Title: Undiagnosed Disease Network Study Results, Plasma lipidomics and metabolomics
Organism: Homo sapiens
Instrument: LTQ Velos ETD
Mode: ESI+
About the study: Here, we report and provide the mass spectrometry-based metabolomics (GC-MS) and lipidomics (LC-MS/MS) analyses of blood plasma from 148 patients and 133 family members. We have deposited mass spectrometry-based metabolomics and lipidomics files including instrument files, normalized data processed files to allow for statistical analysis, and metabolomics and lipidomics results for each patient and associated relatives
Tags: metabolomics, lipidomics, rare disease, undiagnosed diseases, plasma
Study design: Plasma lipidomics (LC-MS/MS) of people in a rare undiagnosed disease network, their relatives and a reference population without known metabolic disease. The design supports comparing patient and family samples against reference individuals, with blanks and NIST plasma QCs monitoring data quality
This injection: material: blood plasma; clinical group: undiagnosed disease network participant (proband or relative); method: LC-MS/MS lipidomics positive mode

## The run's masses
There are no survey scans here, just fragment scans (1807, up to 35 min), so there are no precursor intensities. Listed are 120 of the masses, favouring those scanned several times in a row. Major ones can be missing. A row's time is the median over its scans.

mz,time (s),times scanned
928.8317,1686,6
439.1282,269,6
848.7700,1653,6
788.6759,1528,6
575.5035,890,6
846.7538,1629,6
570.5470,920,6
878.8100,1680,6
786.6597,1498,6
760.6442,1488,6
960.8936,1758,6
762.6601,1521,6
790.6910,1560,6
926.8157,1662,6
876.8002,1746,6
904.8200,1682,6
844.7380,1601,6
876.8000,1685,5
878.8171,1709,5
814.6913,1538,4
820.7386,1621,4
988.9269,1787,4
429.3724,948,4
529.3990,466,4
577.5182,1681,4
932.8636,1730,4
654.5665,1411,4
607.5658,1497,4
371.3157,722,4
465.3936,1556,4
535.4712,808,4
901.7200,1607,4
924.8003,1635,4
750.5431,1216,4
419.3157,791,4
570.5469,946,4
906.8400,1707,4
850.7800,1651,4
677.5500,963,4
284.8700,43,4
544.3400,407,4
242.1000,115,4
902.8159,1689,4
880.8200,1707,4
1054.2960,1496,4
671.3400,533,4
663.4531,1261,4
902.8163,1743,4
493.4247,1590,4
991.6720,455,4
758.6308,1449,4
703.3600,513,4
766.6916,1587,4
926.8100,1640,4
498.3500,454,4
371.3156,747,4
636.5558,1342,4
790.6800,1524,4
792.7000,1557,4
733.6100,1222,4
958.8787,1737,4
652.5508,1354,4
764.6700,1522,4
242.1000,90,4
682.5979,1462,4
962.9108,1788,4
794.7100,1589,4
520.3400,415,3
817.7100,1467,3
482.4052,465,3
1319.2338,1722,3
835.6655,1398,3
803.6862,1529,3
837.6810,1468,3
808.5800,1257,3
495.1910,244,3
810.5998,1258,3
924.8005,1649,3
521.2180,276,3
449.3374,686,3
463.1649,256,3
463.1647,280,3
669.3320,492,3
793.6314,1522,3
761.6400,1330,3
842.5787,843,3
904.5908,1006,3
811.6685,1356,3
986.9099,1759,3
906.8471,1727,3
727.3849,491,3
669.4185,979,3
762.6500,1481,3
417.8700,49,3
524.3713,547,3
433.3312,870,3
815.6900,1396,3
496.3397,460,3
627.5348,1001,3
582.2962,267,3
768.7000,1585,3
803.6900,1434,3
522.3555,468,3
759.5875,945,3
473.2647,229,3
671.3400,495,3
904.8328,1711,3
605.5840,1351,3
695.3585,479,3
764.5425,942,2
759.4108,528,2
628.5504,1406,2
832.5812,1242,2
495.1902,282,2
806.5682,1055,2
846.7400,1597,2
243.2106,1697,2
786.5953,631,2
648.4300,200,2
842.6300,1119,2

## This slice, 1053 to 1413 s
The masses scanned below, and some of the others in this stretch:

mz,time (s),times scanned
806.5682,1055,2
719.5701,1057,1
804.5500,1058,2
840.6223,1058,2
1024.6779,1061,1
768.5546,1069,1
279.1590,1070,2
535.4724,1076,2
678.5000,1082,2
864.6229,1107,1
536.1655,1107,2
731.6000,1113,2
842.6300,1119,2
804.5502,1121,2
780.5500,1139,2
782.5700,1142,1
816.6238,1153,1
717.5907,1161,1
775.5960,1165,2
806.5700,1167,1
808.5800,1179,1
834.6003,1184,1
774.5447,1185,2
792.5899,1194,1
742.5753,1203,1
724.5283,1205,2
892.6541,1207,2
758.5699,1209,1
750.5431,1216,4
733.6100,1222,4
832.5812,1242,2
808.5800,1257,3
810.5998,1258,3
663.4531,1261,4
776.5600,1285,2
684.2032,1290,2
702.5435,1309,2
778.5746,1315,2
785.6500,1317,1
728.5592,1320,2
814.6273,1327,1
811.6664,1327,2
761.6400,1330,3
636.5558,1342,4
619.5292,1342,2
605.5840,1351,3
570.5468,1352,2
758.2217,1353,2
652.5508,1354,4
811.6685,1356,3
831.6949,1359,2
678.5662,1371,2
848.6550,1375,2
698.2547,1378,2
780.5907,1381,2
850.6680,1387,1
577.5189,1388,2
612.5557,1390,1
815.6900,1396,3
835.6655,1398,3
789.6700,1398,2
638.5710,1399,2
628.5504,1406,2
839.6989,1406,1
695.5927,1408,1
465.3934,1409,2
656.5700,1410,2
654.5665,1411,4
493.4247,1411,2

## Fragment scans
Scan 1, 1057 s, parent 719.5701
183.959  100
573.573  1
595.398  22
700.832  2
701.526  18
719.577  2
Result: Tentative composition C39H80N2O7P+. A better scan would help confirm this. Some main peaks are unassigned, so the spectrum may be mixed.

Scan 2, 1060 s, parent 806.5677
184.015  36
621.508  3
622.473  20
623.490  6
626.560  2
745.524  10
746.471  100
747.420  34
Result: Tentative composition C46H81NO8P+. A better scan would help confirm this. Some main peaks are unassigned, so the spectrum may be mixed.

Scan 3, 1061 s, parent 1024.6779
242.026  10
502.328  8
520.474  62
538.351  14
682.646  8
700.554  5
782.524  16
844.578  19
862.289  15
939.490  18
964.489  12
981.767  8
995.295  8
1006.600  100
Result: Tentative composition C52H98NO18+. A better scan would help confirm this. Some main peaks are unassigned, so the spectrum may be mixed.

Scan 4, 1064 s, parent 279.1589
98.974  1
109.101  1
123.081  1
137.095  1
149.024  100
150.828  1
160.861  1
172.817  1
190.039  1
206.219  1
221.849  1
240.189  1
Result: [M+H]+ of C16H22O4; a weak lead is Dibutyl phthalate, CCCCOC(=O)c1ccccc1C(=O)OCCCC or something close to it. (p = 0.52). Likely class: Benzene and substituted derivatives.
Peak assignments:
- 149.024: C8H5O3+

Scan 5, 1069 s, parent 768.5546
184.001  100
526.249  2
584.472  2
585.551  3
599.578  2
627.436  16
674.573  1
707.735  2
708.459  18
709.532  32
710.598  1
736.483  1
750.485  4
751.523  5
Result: Tentative composition C43H79NO8P+. (p = 0.51).
Peak assignments:
- 184.001: C3H7NO6P+

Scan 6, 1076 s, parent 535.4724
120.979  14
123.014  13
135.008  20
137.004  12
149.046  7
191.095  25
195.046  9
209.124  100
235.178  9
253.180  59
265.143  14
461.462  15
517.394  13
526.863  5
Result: Composition C34H63O4+; not identified further. A better scan would help confirm this. Some main peaks are unassigned, so the spectrum may be mixed.

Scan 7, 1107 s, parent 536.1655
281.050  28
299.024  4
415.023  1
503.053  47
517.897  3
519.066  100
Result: Likely siloxane background ion. A better scan would help confirm this. (p = 0.93)

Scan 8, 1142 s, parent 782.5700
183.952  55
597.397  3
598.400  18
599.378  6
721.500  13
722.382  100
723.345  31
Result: Tentative composition C44H81NO8P+. A better scan would help confirm this. Some main peaks are unassigned, so the spectrum may be mixed.

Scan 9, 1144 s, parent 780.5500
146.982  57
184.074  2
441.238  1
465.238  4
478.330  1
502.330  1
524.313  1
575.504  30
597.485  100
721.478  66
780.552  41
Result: Likely formula C42H80NO8P ([M+Na]+, ion C42H80NNaO8P+). (p = 0.83). Likely class: Glycerophospholipids.
Peak assignments:
- 146.982: C2H5NaO4P+
- 721.478: C39H71NaO8P+
- 780.552: precursor

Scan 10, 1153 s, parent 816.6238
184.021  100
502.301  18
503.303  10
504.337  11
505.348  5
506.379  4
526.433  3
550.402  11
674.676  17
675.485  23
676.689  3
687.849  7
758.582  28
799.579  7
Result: Tentative composition C44H87N3O8P+. Another ion of the same compound would help confirm this.

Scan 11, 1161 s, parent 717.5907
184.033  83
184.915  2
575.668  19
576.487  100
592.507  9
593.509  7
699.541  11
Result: Composition C40H82N2O6P+; not identified further. A better scan would help confirm this. Some main peaks are unassigned, so the spectrum may be mixed.

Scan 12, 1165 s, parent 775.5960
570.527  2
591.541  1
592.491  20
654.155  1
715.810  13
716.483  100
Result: Tentative composition C42H84N2O8P+. Some main peaks are unassigned, so the spectrum may be mixed.

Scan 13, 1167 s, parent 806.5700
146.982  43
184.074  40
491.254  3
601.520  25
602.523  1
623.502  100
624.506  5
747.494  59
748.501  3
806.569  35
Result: Probably PC 36:3, C44H82NO8P, as [M+Na]+. (p = 0.84).
Peak assignments:
- 146.982: C2H5NaO4P+
- 601.520: C39H69O4+
- 747.494: C41H73NaO8P+
- 806.569: precursor

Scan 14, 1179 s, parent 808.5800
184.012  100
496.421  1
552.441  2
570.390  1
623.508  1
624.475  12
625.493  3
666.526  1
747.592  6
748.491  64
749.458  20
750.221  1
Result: A weak lead: PC 38:6, C46H80NO8P, [M+H]+. The selected precursor is its M+2 isotope peak. (p = 0.52)

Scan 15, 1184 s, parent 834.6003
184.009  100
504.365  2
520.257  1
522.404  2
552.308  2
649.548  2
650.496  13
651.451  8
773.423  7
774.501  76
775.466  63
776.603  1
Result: Composition C48H85NO8P+; not identified further. A better scan would help confirm this. Some main peaks are unassigned, so the spectrum may be mixed.

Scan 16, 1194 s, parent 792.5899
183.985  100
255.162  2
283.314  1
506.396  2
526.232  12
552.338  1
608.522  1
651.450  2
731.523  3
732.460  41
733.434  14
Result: Tentative composition C46H83NO7P+. A better scan would help confirm this. Some main peaks are unassigned, so the spectrum may be mixed.

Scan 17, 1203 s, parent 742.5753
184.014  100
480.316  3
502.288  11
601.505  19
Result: Tentative composition C42H81NO7P+. (p = 0.64)

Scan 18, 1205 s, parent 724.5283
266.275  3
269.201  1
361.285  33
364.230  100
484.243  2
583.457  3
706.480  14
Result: Tentative composition C41H75NO7P+. A better scan would help confirm this. (p = 0.82)

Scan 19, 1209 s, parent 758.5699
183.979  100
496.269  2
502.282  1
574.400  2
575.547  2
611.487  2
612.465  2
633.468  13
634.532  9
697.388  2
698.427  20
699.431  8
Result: Tentative composition C42H81NO8P+. A better scan would help confirm this. (p = 0.80).
Peak assignments:
- 634.532: C39H73NO3P+

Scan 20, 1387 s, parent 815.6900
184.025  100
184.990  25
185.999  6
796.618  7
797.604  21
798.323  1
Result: Tentative composition C47H94N2O6P+. The selected precursor is its M+2 isotope peak.

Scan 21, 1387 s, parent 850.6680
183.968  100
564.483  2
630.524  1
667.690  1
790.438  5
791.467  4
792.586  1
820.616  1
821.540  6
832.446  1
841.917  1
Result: Tentative composition C50H93NO7P+. A better scan would help confirm this. Some main peaks are unassigned, so the spectrum may be mixed.

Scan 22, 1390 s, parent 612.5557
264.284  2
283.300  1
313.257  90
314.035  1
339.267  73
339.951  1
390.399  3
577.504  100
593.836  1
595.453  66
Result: Tentative composition C37H74NO5+. A better scan would help confirm this. Some main peaks are unassigned, so the spectrum may be mixed.

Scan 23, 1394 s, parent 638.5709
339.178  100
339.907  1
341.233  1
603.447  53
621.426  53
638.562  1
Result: Tentative composition C39H76NO5+. Some main peaks are unassigned, so the spectrum may be mixed.

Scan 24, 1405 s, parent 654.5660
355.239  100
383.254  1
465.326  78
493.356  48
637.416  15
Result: Composition C39H76NO6+; not identified further. A better scan would help confirm this. Some main peaks are unassigned, so the spectrum may be mixed.

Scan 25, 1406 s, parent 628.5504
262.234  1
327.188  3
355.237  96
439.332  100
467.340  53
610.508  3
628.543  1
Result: Composition C37H74NO6+; not identified further. A better scan would help confirm this. Some main peaks are unassigned, so the spectrum may be mixed.

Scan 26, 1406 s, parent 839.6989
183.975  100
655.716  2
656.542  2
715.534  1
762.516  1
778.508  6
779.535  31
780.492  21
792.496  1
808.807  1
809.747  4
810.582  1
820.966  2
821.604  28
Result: Tentative composition C49H96N2O6P+. A better scan would help confirm this.

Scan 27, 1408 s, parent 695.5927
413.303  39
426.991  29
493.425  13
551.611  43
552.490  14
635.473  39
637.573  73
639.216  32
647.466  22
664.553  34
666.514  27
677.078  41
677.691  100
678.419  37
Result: Composition C41H79N2O6+; not identified further. Another ion of the same compound would help confirm this.

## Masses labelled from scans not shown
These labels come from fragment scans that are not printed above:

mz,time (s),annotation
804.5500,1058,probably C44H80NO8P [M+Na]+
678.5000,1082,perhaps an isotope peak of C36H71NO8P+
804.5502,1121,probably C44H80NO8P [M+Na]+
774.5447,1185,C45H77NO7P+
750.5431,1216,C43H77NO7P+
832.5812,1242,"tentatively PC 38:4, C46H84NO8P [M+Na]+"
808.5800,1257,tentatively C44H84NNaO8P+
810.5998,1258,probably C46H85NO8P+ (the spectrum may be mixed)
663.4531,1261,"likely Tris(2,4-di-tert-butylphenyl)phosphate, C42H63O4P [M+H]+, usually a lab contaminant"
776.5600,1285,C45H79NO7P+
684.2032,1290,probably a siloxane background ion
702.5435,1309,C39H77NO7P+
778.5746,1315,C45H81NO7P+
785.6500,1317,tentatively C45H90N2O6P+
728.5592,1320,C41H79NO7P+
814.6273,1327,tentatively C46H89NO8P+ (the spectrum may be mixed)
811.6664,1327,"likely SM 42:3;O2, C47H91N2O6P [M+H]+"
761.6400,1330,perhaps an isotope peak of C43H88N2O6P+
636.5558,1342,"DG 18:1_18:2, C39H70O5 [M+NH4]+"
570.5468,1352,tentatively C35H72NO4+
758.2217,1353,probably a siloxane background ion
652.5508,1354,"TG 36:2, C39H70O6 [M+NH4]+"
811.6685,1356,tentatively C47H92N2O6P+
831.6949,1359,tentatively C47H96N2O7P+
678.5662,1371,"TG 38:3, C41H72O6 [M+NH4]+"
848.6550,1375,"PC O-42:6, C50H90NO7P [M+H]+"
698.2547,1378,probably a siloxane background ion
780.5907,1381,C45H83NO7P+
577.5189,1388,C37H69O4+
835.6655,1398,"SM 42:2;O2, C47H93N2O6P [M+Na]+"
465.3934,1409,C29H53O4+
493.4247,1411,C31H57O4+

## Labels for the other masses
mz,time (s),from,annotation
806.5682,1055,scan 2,tentatively C46H81NO8P+ (the spectrum may be mixed)
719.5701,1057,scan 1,tentatively C39H80N2O7P+ (the spectrum may be mixed)
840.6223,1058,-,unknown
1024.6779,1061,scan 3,tentatively C52H98NO18+ (the spectrum may be mixed)
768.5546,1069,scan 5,tentatively C43H79NO8P+
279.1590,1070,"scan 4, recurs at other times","tentatively Dibutyl phthalate or an isomer, C16H22O4 [M+H]+, usually a lab contaminant (perhaps background, or a peak's tail)"
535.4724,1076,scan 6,probably C34H63O4+ (the spectrum may be mixed)
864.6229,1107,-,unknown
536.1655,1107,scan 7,probably a siloxane background ion
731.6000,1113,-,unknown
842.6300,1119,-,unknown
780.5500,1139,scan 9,probably C42H80NO8P [M+Na]+
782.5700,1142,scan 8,tentatively C44H81NO8P+ (the spectrum may be mixed)
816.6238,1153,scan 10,tentatively C44H87N3O8P+
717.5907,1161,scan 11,probably C40H82N2O6P+ (the spectrum may be mixed)
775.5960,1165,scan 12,tentatively C42H84N2O8P+ (the spectrum may be mixed)
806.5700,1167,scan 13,"likely PC 36:3, C44H82NO8P [M+Na]+"
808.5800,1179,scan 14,perhaps an isotope peak of C46H81NO8P+
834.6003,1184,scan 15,probably C48H85NO8P+ (the spectrum may be mixed)
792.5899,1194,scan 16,tentatively C46H83NO7P+ (the spectrum may be mixed)
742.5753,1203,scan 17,tentatively C42H81NO7P+
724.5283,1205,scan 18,tentatively C41H75NO7P+
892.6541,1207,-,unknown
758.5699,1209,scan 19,tentatively C42H81NO8P+
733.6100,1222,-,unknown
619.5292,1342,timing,probably [M+H]+ of the molecule that gives 636.5558 (DG 18:1_18:2)
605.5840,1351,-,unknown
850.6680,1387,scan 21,tentatively C50H93NO7P+ (the spectrum may be mixed)
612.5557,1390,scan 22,tentatively C37H74NO5+ (the spectrum may be mixed)
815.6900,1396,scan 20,perhaps an isotope peak of C47H94N2O6P+
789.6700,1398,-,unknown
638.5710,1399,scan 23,tentatively C39H76NO5+ (the spectrum may be mixed)
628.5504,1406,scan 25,probably C37H74NO6+ (the spectrum may be mixed)
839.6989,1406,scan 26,tentatively C49H96N2O6P+
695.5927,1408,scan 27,probably C41H79N2O6+
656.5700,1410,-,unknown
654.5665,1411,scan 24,probably C39H76NO6+ (the spectrum may be mixed)

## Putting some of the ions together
- At 1342 s, 2 masses probably come from one molecule, DG 18:1_18:2 (C39H70O5): 636.5558 [M+NH4]+ and 619.5292 [M+H]+.